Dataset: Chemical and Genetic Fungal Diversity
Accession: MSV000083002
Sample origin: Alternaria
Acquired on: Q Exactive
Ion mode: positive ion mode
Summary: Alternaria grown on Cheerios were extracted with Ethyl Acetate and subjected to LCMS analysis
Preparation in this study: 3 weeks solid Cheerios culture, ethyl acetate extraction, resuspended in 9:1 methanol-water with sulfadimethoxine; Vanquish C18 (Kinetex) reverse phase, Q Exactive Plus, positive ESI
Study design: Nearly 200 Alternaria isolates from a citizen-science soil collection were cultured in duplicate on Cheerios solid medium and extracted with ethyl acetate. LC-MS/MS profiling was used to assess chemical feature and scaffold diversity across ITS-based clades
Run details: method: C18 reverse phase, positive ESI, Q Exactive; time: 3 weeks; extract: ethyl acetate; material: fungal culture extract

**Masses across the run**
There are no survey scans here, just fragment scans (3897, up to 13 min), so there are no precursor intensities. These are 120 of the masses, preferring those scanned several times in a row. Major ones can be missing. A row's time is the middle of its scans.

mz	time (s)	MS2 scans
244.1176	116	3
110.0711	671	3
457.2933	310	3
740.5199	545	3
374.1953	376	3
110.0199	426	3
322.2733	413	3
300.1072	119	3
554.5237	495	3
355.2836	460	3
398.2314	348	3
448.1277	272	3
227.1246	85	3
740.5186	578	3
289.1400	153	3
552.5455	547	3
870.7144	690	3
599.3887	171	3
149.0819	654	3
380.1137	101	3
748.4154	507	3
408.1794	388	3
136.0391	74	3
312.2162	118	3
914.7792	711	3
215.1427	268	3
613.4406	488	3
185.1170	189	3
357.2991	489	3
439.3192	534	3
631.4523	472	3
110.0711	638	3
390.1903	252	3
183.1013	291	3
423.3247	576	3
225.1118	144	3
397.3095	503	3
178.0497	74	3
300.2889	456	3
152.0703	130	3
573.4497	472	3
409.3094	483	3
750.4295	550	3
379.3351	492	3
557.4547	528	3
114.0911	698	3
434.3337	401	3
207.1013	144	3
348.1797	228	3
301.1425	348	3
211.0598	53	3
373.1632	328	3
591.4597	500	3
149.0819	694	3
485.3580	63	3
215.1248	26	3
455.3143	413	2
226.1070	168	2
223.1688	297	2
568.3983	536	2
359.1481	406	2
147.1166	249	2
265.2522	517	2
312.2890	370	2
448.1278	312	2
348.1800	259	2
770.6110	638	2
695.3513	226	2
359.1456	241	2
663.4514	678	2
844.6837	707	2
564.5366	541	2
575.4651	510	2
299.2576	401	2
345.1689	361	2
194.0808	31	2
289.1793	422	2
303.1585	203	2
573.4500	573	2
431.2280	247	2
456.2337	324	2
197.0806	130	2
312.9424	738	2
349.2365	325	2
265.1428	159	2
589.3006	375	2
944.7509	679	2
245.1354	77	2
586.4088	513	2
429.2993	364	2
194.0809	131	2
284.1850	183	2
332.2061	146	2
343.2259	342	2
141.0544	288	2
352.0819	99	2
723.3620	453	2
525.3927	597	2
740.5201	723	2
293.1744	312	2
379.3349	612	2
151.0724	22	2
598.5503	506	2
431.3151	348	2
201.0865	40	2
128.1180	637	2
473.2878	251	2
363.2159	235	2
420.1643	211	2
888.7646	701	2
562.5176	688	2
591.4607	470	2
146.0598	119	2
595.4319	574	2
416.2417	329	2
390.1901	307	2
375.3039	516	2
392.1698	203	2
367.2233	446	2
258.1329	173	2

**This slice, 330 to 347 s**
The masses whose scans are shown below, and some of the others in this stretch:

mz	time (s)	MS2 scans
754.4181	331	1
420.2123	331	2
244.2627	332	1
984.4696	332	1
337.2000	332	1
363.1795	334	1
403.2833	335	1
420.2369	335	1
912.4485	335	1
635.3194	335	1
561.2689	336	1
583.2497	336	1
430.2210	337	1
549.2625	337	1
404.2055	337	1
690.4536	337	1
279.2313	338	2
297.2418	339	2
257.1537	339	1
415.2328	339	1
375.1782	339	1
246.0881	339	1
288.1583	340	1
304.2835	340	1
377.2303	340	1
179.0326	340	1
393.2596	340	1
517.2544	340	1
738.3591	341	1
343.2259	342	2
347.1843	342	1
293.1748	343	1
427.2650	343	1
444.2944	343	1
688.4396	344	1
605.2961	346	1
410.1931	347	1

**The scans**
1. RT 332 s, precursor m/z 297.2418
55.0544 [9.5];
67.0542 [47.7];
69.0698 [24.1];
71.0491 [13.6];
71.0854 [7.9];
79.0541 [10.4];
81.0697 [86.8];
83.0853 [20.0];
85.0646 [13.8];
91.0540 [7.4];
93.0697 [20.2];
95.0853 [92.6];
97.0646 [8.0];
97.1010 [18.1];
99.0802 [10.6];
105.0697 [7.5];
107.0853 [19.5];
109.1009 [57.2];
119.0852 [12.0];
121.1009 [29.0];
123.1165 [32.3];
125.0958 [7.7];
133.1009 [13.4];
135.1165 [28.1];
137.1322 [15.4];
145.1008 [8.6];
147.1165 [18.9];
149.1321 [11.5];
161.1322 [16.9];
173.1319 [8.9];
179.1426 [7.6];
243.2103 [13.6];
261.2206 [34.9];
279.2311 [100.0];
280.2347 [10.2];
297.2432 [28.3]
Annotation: Ion formula C18H33O3+; adduct and structure open.
Annotated peaks:
55.0544 C4H7+
67.0542 C5H7+
69.0698 C5H9+
71.0491 C4H7O+
71.0854 C5H11+
79.0541 C6H7+
81.0697 C6H9+
83.0853 C6H11+
85.0646 C5H9O+
91.0540 C7H7+
93.0697 C7H9+
95.0853 C7H11+
97.0646 C6H9O+
97.1010 C7H13+
99.0802 C6H11O+
105.0697 C8H9+
107.0853 C8H11+
109.1009 C8H13+
119.0852 C9H11+
123.1165 C9H15+
125.0958 C8H13O+
135.1165 C10H15+
137.1322 C10H17+
145.1008 C11H13+
149.1321 C11H17+
161.1322 C12H17+
179.1426 C12H19O+
243.2103 C18H27+ (3 H2O lost)
261.2206 C18H29O+ (2 H2O lost)
279.2311 C18H31O2+ (H2O lost)
297.2432 precursor

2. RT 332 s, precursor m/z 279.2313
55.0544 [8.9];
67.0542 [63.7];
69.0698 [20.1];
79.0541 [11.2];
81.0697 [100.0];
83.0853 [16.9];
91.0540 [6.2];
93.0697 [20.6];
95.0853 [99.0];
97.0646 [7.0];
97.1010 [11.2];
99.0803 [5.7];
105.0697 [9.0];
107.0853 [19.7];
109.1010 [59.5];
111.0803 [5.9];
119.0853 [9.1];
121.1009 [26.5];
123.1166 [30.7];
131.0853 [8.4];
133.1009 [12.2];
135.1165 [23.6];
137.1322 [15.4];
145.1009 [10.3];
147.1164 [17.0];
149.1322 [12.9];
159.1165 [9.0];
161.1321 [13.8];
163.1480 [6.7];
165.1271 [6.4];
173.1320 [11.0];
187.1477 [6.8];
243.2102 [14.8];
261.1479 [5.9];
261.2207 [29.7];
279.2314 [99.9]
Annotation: Ion formula C18H31O2+; adduct and structure open. Likely class: Fatty Acyls.
Annotated peaks:
55.0544 C4H7+
67.0542 C5H7+
69.0698 C5H9+
79.0541 C6H7+
81.0697 C6H9+
83.0853 C6H11+
91.0540 C7H7+
93.0697 C7H9+
95.0853 C7H11+
97.0646 C6H9O+
97.1010 C7H13+
99.0803 C6H11O+
105.0697 C8H9+
107.0853 C8H11+
109.1010 C8H13+
111.0803 C7H11O+
119.0853 C9H11+
123.1166 C9H15+
131.0853 C10H11+
135.1165 C10H15+
137.1322 C10H17+
145.1009 C11H13+
149.1322 C11H17+
161.1321 C12H17+
163.1480 C12H19+
165.1271 C11H17O+
243.2102 C18H27+ (2 H2O lost)
261.2207 C18H29O+ (H2O lost)
279.2314 precursor

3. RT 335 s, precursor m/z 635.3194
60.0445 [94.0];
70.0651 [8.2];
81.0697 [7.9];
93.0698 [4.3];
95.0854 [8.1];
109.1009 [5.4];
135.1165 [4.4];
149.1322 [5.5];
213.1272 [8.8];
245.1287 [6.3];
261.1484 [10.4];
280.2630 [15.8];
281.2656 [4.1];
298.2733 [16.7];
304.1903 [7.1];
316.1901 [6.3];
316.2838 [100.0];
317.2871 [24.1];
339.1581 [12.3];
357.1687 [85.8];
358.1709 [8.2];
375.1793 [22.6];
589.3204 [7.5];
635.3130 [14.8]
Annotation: Small ions: 149.1322 C11H17+, 109.1009 C8H13+, 95.0854 C7H11+, 81.0697 C6H9+, 70.0651 C4H8N+, 60.0445 C2H6NO+. Candidate ion formulas, none certain: C29H51N2O11S+ 0.11.

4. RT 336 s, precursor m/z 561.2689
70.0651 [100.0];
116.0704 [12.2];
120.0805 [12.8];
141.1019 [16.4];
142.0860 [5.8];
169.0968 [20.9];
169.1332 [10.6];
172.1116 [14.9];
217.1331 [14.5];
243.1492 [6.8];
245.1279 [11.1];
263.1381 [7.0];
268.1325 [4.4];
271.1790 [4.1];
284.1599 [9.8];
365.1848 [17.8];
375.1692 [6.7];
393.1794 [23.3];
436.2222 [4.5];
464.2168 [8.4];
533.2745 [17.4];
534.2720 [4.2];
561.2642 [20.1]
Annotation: Likely formula C31H36N4O6 ([M+H]+, ion C31H37N4O6+). Likely class: Peptidomimetics.
Chance of each structure for C31H36N4O6 [M+H]+:
CC1NC(=O)C2CCCN2C(=O)C(Cc2ccccc2)NC(=O)C(Cc2ccccc2)OC(=O)C2CCCN2C1=O (in silico), p=0.18
none of these, p=0.82
Annotated peaks:
70.0651 C4H8N+
116.0704 C5H10NO2+
120.0805 C8H10N+
141.1019 C7H13N2O+
142.0860 C7H12NO2+
169.0968 C8H13N2O2+
169.1332 C9H17N2O+
172.1116 C12H14N+
217.1331 C13H17N2O+
243.1492 C15H19N2O+
245.1279 C14H17N2O2+
263.1381 C14H19N2O3+
268.1325 C17H18NO2+
284.1599 C13H22N3O4+
365.1848 C22H25N2O3+
375.1692 C23H23N2O3+
393.1794 C23H25N2O4+
436.2222 C25H30N3O4+
464.2168 C26H30N3O5+ (C5H7NO lost)
533.2745 C30H37N4O5+ (CO lost)
561.2642 precursor

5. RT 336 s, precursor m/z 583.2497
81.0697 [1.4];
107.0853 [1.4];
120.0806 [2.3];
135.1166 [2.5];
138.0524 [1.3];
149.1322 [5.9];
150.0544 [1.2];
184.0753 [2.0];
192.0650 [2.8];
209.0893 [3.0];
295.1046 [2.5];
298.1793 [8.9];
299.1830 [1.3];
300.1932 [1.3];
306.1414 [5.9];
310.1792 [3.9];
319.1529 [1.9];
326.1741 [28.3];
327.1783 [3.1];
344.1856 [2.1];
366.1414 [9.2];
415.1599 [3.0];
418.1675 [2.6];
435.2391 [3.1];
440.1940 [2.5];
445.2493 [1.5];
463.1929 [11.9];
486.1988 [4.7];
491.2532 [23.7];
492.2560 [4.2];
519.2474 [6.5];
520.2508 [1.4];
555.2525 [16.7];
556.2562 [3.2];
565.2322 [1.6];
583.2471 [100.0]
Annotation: Comes out with scan 4, and the two masses fit one molecule, C31H36N4O6, as [M+H]+ there and [M+Na]+ here. From this scan alone: Small ions: 149.1322 C11H17+, 135.1166 C10H15+, 120.0806 C8H10N+, 107.0853 C8H11+.

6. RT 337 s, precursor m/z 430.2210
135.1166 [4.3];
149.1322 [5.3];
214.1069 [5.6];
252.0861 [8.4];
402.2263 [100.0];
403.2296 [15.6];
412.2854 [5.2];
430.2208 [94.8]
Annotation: Best ion formula, uncertain: C24H32NO6+.
Annotated peaks:
135.1166 C10H15+
149.1322 C11H17+
214.1069 C10H16NO4+
252.0861 C12H14NO5+
402.2263 C23H32NO5+ (CO lost)
430.2208 precursor

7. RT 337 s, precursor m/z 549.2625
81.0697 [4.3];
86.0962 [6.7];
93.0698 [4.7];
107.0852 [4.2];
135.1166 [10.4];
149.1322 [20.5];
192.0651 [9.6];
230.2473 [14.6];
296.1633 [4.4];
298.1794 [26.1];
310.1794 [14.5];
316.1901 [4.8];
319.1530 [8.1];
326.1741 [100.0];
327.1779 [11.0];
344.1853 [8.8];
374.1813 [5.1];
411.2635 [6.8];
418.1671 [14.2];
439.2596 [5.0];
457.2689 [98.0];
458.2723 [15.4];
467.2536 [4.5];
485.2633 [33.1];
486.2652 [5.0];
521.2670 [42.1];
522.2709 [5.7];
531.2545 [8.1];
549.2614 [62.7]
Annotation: Losses from the precursor: CO to 521.2670. Candidate ion formulas, none certain: C28H41N2O7S+ 0.57. The first would be C28H40N2O7S as [M+H]+. Under C28H41N2O7S+: assigned ions: 521.2670 C27H41N2O6S+, 485.2633 C27H37N2O6+, 467.2536 C27H35N2O5+, 457.2689 C26H37N2O5+, 439.2596 C26H35N2O4+, 418.1671 C22H28NO5S+, 411.2635 C25H35N2O3+, 344.1853 C20H26NO4+, 326.1741 C20H24NO3+, 319.1530 C18H23O5+, 316.1901 C19H26NO3+, 310.1794 C20H24NO2+, 298.1794 C19H24NO2+, 296.1633 C19H22NO2+, 230.2473 C14H32NO+, 192.0651 C10H10NO3+, 149.1322 C11H17+, 135.1166 C10H15+, 107.0852 C8H11+, 93.0698 C7H9+, 86.0962 C5H12N+, 81.0697 C6H9+.

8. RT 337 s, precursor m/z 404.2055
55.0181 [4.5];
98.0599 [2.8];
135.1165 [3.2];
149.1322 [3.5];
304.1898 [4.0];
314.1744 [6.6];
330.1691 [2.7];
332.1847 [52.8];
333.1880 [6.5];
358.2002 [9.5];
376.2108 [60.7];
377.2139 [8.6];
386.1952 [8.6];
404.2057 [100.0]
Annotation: Likely formula C22H29NO6 ([M+H]+, ion C22H30NO6+).
Annotated peaks:
55.0181 C3H3O+
98.0599 C5H8NO+
135.1165 C10H15+
149.1322 C11H17+
304.1898 C18H26NO3+
314.1744 C19H24NO3+ (C3H6O3 lost)
330.1691 C19H24NO4+ (C3H6O2 lost)
332.1847 C19H26NO4+ (C3H4O2 lost)
358.2002 C21H28NO4+ (CH2O2 lost)
376.2108 C21H30NO5+ (CO lost)
386.1952 C22H28NO5+ (H2O lost)
404.2057 precursor

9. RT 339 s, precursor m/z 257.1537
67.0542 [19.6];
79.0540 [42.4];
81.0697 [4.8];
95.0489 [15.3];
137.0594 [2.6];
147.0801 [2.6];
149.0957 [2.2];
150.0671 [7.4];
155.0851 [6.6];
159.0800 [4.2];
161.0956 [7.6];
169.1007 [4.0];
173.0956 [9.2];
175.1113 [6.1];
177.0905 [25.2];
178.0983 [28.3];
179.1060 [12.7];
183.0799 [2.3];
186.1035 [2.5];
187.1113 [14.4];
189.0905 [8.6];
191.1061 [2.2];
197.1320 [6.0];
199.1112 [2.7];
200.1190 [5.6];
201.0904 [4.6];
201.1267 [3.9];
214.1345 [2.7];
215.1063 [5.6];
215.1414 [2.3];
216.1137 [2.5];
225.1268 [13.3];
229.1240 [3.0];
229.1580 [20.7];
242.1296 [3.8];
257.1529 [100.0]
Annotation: Ion formula C17H21O2+; adduct and structure open.
Annotated peaks:
67.0542 C5H7+
79.0540 C6H7+
81.0697 C6H9+
95.0489 C6H7O+
137.0594 C8H9O2+
147.0801 C10H11O+
149.0957 C10H13O+
150.0671 C9H10O2+•
155.0851 C12H11+
159.0800 C11H11O+ (C6H10O lost)
161.0956 C11H13O+ (C6H8O lost)
169.1007 C13H13+ (C4H8O2 lost)
173.0956 C12H13O+ (C5H8O lost)
175.1113 C12H15O+ (C5H6O lost)
177.0905 C11H13O2+ (C6H8 lost)
178.0983 C11H14O2+•
179.1060 C11H15O2+ (C6H6 lost)
183.0799 C13H11O+ (C4H10O lost)
187.1113 C13H15O+ (C4H6O lost)
189.0905 C12H13O2+ (C5H8 lost)
191.1061 C12H15O2+ (C5H6 lost)
197.1320 C15H17+ (C2H4O2 lost)
199.1112 C14H15O+ (C3H6O lost)
200.1190 C14H16O+•
201.0904 C13H13O2+ (C4H8 lost)
201.1267 C14H17O+ (C3H4O lost)
215.1063 C14H15O2+ (C3H6 lost)
225.1268 C16H17O+ (CH4O lost)
229.1580 C16H21O+ (CO lost)
257.1529 precursor

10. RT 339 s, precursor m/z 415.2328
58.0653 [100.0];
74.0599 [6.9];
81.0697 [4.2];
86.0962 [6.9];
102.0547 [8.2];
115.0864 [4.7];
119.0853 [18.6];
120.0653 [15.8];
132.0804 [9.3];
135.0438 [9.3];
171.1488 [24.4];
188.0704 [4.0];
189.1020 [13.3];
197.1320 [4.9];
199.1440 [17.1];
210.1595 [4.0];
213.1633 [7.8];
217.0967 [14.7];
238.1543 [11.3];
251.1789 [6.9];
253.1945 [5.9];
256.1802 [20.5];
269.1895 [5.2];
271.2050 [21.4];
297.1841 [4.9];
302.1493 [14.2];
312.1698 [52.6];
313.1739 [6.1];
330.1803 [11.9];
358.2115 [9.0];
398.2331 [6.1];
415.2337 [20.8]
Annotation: [M+H]+ of C22H30N4O4. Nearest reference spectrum Tentoxin, CC(C)CC1NC(=O)C(C)N(C)C(=O)CNC(=O)C(=Cc2ccccc2)N(C)C1=O; the fit is partial, so an isomer is as likely. Belongs to Organic acids and derivatives > Carboxylic acids and derivatives.
Annotated peaks:
58.0653 C3H8N+
86.0962 C5H12N+
115.0864 C5H11N2O+
132.0804 C9H10N+
171.1488 C9H19N2O+
188.0704 C11H10NO2+
189.1020 C11H13N2O+
199.1440 C10H19N2O2+
210.1595 C11H20N3O+
217.0967 C12H13N2O2+
238.1543 C12H20N3O2+
256.1802 C16H22N3+
302.1493 C16H20N3O3+
312.1698 C18H22N3O2+
330.1803 C18H24N3O3+ (C4H7NO lost)
358.2115 C20H28N3O3+ (C2H3NO lost)
415.2337 precursor

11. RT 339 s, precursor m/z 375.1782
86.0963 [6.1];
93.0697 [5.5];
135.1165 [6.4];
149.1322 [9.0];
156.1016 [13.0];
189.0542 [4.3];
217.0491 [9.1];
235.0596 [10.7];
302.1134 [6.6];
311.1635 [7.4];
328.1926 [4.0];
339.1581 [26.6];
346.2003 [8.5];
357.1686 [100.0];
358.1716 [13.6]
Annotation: Likely formula C21H26O6 ([M+H]+, ion C21H27O6+).
Annotated peaks:
93.0697 C7H9+
135.1165 C10H15+
149.1322 C11H17+
189.0542 C11H9O3+
217.0491 C12H9O4+
235.0596 C12H11O5+
311.1635 C20H23O3+ (CH2O2 + H2O lost)
339.1581 C21H23O4+ (2 H2O lost)
357.1686 C21H25O5+ (H2O lost)

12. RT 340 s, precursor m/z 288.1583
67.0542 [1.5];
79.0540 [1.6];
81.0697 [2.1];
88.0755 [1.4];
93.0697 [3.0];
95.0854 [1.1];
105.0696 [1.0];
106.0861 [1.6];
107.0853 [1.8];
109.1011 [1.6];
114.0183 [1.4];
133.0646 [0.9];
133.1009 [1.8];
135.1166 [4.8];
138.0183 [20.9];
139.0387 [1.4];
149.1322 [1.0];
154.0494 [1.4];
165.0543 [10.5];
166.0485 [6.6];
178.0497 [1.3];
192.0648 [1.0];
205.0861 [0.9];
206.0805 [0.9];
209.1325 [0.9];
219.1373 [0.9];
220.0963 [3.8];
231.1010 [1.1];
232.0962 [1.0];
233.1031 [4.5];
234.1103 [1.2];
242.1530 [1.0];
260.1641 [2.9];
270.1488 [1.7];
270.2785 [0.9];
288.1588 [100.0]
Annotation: Ion formula C17H22NO3+; adduct and structure open.
Annotated peaks:
67.0542 C5H7+
79.0540 C6H7+
81.0697 C6H9+
88.0755 C4H10NO+
93.0697 C7H9+
95.0854 C7H11+
105.0696 C8H9+
106.0861 C4H12NO2+
107.0853 C8H11+
109.1011 C8H13+
114.0183 C4H4NO3+
133.0646 C9H9O+
135.1166 C10H15+
138.0183 C6H4NO3+
139.0387 C7H7O3+
149.1322 C11H17+
154.0494 C7H8NO3+
165.0543 C9H9O3+
178.0497 C9H8NO3+
192.0648 C10H10NO3+ (C7H12 lost)
205.0861 C12H13O3+ (C5H9N lost)
206.0805 C11H12NO3+ (C6H10 lost)
209.1325 C16H17+ (CH5NO3 lost)
219.1373 C14H19O2+ (C3H3NO lost)
220.0963 C12H14NO3+ (C5H8 lost)
231.1010 C14H15O3+ (C3H7N lost)
232.0962 C13H14NO3+ (C4H8 lost)
242.1530 C16H20NO+ (CH2O2 lost)
260.1641 C16H22NO2+ (CO lost)
270.1488 C17H20NO2+ (H2O lost)
288.1588 precursor

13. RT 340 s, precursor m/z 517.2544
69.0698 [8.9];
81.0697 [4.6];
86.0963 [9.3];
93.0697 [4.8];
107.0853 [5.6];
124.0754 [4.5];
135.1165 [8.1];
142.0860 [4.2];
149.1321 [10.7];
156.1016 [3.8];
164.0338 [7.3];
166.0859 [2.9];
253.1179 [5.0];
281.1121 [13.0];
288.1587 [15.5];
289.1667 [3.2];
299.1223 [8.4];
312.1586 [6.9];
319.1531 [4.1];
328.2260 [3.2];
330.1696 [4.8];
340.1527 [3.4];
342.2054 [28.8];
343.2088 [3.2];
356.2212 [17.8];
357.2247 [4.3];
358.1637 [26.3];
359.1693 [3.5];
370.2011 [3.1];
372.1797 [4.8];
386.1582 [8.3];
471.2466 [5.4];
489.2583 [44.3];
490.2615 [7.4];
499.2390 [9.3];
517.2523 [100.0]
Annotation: Small ions: 156.1016 C8H14NO2+, 149.1321 C11H17+, 142.0860 C7H12NO2+, 135.1165 C10H15+, 124.0754 C7H10NO+, 107.0853 C8H11+, 93.0697 C7H9+, 86.0963 C5H12N+, 81.0697 C6H9+, 69.0698 C5H9+. Candidate ion formulas, none certain: C27H37N2O8+ 0.28.

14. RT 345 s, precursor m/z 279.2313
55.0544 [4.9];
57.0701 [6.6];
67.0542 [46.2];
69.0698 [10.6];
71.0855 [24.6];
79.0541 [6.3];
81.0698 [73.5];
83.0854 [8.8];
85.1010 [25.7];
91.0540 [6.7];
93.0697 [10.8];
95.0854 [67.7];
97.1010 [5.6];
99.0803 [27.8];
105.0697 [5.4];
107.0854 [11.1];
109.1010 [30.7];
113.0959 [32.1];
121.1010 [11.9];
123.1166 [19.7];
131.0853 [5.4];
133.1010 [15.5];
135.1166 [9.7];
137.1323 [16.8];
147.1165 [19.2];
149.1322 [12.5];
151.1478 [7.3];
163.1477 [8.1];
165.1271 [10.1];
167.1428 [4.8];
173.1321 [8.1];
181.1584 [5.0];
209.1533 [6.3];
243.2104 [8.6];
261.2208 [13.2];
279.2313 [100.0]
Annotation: Ion formula C18H31O2+; adduct and structure open. Likely class: Fatty Acyls.
Annotated peaks:
55.0544 C4H7+
57.0701 C4H9+
67.0542 C5H7+
69.0698 C5H9+
71.0855 C5H11+
79.0541 C6H7+
81.0698 C6H9+
83.0854 C6H11+
85.1010 C6H13+
91.0540 C7H7+
93.0697 C7H9+
95.0854 C7H11+
97.1010 C7H13+
99.0803 C6H11O+
105.0697 C8H9+
107.0854 C8H11+
109.1010 C8H13+
113.0959 C7H13O+
123.1166 C9H15+
131.0853 C10H11+
135.1166 C10H15+
137.1323 C10H17+
149.1322 C11H17+
151.1478 C11H19+
163.1477 C12H19+
165.1271 C11H17O+
167.1428 C11H19O+
181.1584 C12H21O+ (C6H10O lost)
209.1533 C13H21O2+ (C5H10 lost)
243.2104 C18H27+ (2 H2O lost)
261.2208 C18H29O+ (H2O lost)
279.2313 precursor

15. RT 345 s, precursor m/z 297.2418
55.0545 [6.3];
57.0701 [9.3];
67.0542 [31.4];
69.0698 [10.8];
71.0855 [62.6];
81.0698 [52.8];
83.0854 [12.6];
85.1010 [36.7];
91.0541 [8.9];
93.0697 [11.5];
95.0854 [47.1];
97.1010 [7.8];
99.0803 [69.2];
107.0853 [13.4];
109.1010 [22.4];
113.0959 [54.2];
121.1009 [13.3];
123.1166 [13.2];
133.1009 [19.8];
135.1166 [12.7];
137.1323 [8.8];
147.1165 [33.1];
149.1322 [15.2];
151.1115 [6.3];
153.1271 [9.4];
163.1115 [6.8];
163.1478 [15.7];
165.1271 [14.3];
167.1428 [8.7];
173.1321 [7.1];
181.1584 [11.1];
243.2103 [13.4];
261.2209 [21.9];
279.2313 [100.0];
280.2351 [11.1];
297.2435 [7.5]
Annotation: Ion formula C18H33O3+; adduct and structure open.
Annotated peaks:
55.0545 C4H7+
57.0701 C4H9+
67.0542 C5H7+
69.0698 C5H9+
71.0855 C5H11+
81.0698 C6H9+
83.0854 C6H11+
85.1010 C6H13+
91.0541 C7H7+
93.0697 C7H9+
95.0854 C7H11+
97.1010 C7H13+
99.0803 C6H11O+
107.0853 C8H11+
109.1010 C8H13+
113.0959 C7H13O+
123.1166 C9H15+
135.1166 C10H15+
137.1323 C10H17+
149.1322 C11H17+
151.1115 C10H15O+
153.1271 C10H17O+
163.1115 C11H15O+
163.1478 C12H19+
165.1271 C11H17O+
167.1428 C11H19O+
181.1584 C12H21O+
243.2103 C18H27+ (3 H2O lost)
261.2209 C18H29O+ (2 H2O lost)
279.2313 C18H31O2+ (H2O lost)
297.2435 precursor

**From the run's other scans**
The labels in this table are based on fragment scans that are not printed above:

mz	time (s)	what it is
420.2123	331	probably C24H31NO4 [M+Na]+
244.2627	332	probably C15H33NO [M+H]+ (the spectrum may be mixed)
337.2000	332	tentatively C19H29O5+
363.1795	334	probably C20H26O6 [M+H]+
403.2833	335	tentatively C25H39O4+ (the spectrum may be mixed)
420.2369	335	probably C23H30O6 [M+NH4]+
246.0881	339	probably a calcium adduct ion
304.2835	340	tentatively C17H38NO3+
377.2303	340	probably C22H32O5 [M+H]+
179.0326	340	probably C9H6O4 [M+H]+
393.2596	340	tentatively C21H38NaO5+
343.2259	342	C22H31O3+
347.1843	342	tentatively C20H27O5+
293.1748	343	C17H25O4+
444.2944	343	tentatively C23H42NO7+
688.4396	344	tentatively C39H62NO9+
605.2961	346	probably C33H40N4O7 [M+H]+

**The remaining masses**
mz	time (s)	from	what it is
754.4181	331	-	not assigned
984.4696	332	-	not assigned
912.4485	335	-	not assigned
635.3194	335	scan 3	not assigned
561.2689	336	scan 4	probably C31H36N4O6 [M+H]+
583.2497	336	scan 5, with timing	probably [M+Na]+ of the molecule that gives 561.2689 (C31H36N4O6)
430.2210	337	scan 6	tentatively C24H32NO6+
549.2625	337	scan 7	not assigned
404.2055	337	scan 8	probably C22H29NO6 [M+H]+
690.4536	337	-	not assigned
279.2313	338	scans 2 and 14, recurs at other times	C18H31O2+ (perhaps background, or a peak's tail)
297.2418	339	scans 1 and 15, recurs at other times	C18H33O3+ (perhaps background, or a peak's tail)
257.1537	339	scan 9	C17H21O2+
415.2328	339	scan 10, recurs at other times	tentatively Tentoxin or an isomer, C22H30N4O4 [M+H]+ (perhaps background, or a peak's tail)
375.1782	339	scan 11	probably C21H26O6 [M+H]+
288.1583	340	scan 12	C17H22NO3+
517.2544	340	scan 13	not assigned
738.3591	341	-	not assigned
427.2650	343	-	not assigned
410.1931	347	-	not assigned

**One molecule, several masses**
- At 336 s, 2 masses probably come from one molecule, C31H36N4O6: 561.2689 [M+H]+ and 583.2497 [M+Na]+.